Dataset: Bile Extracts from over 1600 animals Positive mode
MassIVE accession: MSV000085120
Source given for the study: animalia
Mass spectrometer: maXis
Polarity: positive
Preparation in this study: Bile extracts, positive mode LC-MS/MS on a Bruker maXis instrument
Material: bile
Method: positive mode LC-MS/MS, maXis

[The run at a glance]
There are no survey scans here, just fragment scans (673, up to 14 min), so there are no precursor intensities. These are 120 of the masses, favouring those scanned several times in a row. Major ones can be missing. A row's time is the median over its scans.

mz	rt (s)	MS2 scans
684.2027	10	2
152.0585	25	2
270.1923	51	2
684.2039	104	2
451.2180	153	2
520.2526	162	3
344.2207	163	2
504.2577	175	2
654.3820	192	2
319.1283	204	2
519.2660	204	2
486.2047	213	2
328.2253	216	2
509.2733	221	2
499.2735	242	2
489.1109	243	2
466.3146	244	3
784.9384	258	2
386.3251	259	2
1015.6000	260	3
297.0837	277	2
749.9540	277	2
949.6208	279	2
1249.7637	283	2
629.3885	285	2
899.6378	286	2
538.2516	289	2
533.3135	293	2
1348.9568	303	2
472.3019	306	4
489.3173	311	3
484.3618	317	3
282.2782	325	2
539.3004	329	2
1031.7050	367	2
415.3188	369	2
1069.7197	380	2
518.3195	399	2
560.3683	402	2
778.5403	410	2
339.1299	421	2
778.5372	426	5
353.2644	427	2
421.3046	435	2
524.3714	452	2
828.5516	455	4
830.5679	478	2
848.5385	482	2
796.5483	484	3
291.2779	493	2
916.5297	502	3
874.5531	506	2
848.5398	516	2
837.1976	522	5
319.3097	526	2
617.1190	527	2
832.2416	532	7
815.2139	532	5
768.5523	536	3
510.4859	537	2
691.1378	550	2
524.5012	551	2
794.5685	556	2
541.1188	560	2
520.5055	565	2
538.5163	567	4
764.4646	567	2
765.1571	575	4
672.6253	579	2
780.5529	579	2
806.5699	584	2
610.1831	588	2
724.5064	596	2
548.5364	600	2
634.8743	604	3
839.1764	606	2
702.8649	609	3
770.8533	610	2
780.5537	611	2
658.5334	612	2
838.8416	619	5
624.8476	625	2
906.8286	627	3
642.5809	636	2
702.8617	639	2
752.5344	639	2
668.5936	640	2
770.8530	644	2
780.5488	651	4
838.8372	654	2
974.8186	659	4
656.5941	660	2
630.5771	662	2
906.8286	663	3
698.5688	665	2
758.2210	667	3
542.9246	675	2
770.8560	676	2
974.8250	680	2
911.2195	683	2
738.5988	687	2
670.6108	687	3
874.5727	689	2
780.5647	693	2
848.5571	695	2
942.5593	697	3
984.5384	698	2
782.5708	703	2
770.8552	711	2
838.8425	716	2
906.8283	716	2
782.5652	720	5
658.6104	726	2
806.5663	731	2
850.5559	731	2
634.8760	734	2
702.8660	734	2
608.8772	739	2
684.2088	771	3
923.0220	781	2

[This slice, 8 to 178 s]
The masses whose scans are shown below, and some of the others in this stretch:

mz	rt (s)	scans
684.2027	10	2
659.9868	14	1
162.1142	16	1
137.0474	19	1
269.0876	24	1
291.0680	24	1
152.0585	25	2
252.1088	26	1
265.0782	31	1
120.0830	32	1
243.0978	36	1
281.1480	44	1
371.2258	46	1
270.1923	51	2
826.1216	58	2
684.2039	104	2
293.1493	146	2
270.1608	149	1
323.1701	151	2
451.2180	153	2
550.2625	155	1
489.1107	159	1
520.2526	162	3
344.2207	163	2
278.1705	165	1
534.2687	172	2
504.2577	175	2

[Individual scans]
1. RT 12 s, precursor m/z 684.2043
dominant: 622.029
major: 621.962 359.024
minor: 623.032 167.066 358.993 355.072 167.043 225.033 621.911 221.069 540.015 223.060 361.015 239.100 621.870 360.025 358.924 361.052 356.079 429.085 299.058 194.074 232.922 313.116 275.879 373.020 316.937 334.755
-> Likely siloxane background ion. This scan alone may not settle the call. Estimated probability 0.93.

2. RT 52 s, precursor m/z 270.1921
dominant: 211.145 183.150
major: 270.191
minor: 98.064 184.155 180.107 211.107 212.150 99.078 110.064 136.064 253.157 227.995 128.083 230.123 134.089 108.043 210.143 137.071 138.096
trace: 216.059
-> C12H24N5O2+; most likely C12H23N5O2 as [M+H]+. No structure assigned. Estimated probability 0.87. Class: Carboxylic acids and derivatives.
Structure candidates for C12H23N5O2 [M+H]+, most likely first: cyclo(L-Leu-Arg), CC(C)CC1NC(=O)C(CCCNC(=N)N)NC1=O (0.45); CCC(C)C1NC(=O)C(CCCNC(=N)N)NC1=O (in silico) (0.08); other (0.47)
Annotated peaks: 137.071 C7H9N2O+ (loss of C5H15N3O); 183.150 C10H19N2O+ (loss of C2H5N3O); 211.145 C11H19N2O2+ (loss of CH5N3); 270.191 precursor

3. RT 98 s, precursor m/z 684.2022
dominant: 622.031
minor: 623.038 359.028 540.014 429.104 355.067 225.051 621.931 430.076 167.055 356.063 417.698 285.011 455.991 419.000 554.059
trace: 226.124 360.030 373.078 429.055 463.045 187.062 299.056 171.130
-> Likely siloxane background ion. This scan alone may not settle the call. Estimated probability 0.93.

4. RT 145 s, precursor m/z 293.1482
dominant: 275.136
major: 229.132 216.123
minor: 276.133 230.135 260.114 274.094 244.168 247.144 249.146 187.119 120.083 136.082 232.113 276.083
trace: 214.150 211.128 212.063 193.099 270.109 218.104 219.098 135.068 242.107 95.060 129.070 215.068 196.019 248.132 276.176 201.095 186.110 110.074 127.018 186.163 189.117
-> Best ion formula, uncertain: C15H21N2O4+. The call may need more than this one scan.

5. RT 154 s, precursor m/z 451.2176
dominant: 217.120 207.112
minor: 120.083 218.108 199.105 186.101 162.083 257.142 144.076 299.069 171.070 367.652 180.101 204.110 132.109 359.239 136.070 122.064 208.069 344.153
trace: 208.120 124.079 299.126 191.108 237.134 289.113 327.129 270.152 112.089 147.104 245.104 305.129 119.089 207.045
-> C21H31N4O7+; most likely C21H30N4O7 as [M+H]+. No structure assigned. Estimated probability 0.87. Class: Polypeptides. This scan alone may not settle the call.
Structure candidates for C21H30N4O7 [M+H]+, most likely first: CC(O)C(NC(=O)C1CCCN1C(=O)C(Cc1ccccc1)NC(=O)C(N)CO)C(=O)O (in silico) (0.17); other (0.83)
Annotated peaks: 136.070 C3H10N3O3+; 144.076 C5H10N3O2+; 186.101 C11H12N3+; 191.108 C12H15O2+; 199.105 C4H15N4O5+; 207.112 C11H15N2O2+; 208.120 C8H18NO5+; 217.120 C9H17N2O4+; 289.113 C10H17N4O6+ (loss of C11H14O); 305.129 C19H17N2O2+; 327.129 C13H19N4O6+ (loss of C8H12O)

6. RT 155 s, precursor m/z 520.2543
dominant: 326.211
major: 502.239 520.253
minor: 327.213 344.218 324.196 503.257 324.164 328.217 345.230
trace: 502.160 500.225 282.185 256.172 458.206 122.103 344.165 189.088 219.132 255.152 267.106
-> C27H38NO9+; most likely C27H37NO9 as [M+H]+. No structure assigned. Estimated probability 0.85.
Annotated peaks: 282.185 C19H24NO+; 324.164 C13H26NO8+ (loss of C14H12O); 324.196 C21H26NO2+ (loss of C6H12O7); 326.211 C21H28NO2+ (loss of C6H10O7); 520.253 precursor

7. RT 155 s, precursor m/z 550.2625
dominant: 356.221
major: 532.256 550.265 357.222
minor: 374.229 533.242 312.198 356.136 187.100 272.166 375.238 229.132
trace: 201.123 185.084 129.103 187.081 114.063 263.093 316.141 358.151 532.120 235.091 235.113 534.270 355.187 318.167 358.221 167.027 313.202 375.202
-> Best ion formula, uncertain: C28H40NO10+. Estimated probability 0.52.
Annotated peaks: 263.093 C14H15O5+; 272.166 C17H22NO2+; 312.198 C20H26NO2+; 316.141 C14H22NO7+; 356.136 C16H22NO8+ (loss of C12H18O2); 356.221 C22H30NO3+ (loss of C6H10O7); 375.238 C19H35O7+ (loss of C9H5NO3); 532.256 C28H38NO9+ (loss of H2O); 533.242 C28H37O10+ (loss of NH3); 550.265 precursor

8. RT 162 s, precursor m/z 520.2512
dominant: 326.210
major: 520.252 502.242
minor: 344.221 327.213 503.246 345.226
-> C27H38NO9+; most likely C27H37NO9 as [M+H]+. No structure assigned. Estimated probability 0.90.
Annotated peaks: 326.210 C21H28NO2+ (loss of C6H10O7); 344.221 C21H30NO3+ (loss of C6H8O6); 502.242 C27H36NO8+ (loss of H2O); 520.252 precursor

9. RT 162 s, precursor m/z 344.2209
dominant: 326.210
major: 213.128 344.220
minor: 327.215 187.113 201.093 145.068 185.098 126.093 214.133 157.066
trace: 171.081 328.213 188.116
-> Tentatively Hydroxybutorphanol, Oc1ccc2c(c1)C13CCCCC1(O)C(C2)N(CC1CC(O)C1)CC3 (C21H29NO3, [M+H]+). Estimated probability 0.54. Class: Phenanthrenes and derivatives.
Structure candidates for C21H29NO3 [M+H]+, most likely first: Hydroxybutorphanol, Oc1ccc2c(c1)C13CCCCC1(O)C(C2)N(CC1CC(O)C1)CC3 (0.54); Oc1ccc2c(c1)C13CCCCC1(O)C(O)(C2)N(CC1CCC1)CC3 (0.07); other (0.39)
Annotated peaks: 157.066 C11H9O+ (loss of C10H21NO2); 187.113 C13H15O+ (loss of C8H15NO2); 201.093 C13H13O2+ (loss of C8H17NO); 213.128 C15H17O+ (loss of C6H13NO2); 326.210 C21H28NO2+ (loss of H2O); 344.220 precursor

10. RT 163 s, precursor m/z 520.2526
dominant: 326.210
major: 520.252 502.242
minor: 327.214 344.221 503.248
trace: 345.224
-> C27H38NO9+; most likely C27H37NO9 as [M+H]+. No structure assigned. Estimated probability 0.90.
Annotated peaks: 326.210 C21H28NO2+ (loss of C6H10O7); 344.221 C21H30NO3+ (loss of C6H8O6); 502.242 C27H36NO8+ (loss of H2O); 520.252 precursor

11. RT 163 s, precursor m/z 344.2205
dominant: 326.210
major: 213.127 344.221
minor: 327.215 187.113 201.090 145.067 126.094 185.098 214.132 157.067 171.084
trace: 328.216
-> Tentatively Hydroxybutorphanol, Oc1ccc2c(c1)C13CCCCC1(O)C(C2)N(CC1CC(O)C1)CC3 (C21H29NO3, [M+H]+). Estimated probability 0.54. Class: Phenanthrenes and derivatives.
Structure candidates for C21H29NO3 [M+H]+, most likely first: Hydroxybutorphanol, Oc1ccc2c(c1)C13CCCCC1(O)C(C2)N(CC1CC(O)C1)CC3 (0.54); Oc1ccc2c(c1)C13CCCCC1(O)C(O)(C2)N(CC1CCC1)CC3 (0.07); other (0.39)
Annotated peaks: 185.098 C13H13O+ (loss of C8H17NO2); 187.113 C13H15O+ (loss of C8H15NO2); 201.090 C13H13O2+ (loss of C8H17NO); 213.127 C15H17O+ (loss of C6H13NO2); 326.210 C21H28NO2+ (loss of H2O); 344.221 precursor

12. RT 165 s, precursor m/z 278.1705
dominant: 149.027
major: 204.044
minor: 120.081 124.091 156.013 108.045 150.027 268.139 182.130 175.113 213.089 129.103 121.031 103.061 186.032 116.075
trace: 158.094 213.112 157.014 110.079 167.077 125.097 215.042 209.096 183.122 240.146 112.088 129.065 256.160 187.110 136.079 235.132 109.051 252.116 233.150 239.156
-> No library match. Formula: undetermined. Low-mass fragments fit 129.103 C6H13N2O+, 120.081 C8H10N+.

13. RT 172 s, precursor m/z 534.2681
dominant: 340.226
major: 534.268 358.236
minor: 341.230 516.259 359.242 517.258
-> C28H40NO9+; most likely C28H39NO9 as [M+H]+. No structure assigned. Estimated probability 0.93.
Annotated peaks: 340.226 C22H30NO2+ (loss of C6H10O7); 358.236 C22H32NO3+ (loss of C6H8O6); 516.259 C28H38NO8+ (loss of H2O); 534.268 precursor

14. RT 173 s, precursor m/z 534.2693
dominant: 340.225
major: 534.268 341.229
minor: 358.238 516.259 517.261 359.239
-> C28H40NO9+; most likely C28H39NO9 as [M+H]+. No structure assigned. Estimated probability 0.93.
Annotated peaks: 340.225 C22H30NO2+ (loss of C6H10O7); 358.238 C22H32NO3+ (loss of C6H8O6); 516.259 C28H38NO8+ (loss of H2O); 534.268 precursor

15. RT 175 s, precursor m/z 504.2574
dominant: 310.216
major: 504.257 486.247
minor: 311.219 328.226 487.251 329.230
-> C27H38NO8+; most likely C27H37NO8 as [M+H]+. No structure assigned. Estimated probability 0.79.
Annotated peaks: 310.216 C21H28NO+ (loss of C6H10O7); 328.226 C21H30NO2+ (loss of C6H8O6); 486.247 C27H36NO7+ (loss of H2O); 504.257 precursor

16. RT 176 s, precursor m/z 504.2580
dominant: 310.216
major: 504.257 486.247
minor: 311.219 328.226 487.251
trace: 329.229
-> C27H38NO8+; most likely C27H37NO8 as [M+H]+. No structure assigned. Estimated probability 0.79.
Annotated peaks: 310.216 C21H28NO+ (loss of C6H10O7); 328.226 C21H30NO2+ (loss of C6H8O6); 486.247 C27H36NO7+ (loss of H2O); 504.257 precursor

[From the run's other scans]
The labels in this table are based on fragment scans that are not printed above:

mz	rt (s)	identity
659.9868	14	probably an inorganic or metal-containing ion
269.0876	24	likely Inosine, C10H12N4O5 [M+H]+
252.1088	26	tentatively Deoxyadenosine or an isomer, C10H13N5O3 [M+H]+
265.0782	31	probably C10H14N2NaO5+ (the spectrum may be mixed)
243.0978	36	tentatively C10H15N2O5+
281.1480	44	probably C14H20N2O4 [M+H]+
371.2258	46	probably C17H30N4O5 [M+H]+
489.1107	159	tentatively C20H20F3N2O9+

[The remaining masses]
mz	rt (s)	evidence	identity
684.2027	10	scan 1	probably a siloxane background ion
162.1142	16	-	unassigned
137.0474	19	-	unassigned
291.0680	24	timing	probably [M+Na]+ of the molecule that gives 269.0876 (likely Inosine)
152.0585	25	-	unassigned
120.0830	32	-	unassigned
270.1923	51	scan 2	probably C12H23N5O2 [M+H]+
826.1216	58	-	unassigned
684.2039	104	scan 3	probably a siloxane background ion
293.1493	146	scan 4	tentatively C15H21N2O4+
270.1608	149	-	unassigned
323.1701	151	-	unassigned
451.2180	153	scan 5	probably C21H30N4O7 [M+H]+
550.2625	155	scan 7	tentatively C28H40NO10+
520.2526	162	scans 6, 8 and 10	probably C27H37NO9 [M+H]+
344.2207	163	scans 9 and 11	tentatively Hydroxybutorphanol, C21H29NO3 [M+H]+
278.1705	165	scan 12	unassigned
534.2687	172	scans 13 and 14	probably C28H39NO9 [M+H]+
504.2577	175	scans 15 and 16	probably C27H37NO8 [M+H]+

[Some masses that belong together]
- At 24 s, 2 masses probably come from one molecule, likely Inosine (C10H12N4O5): 269.0876 [M+H]+ and 291.0680 [M+Na]+.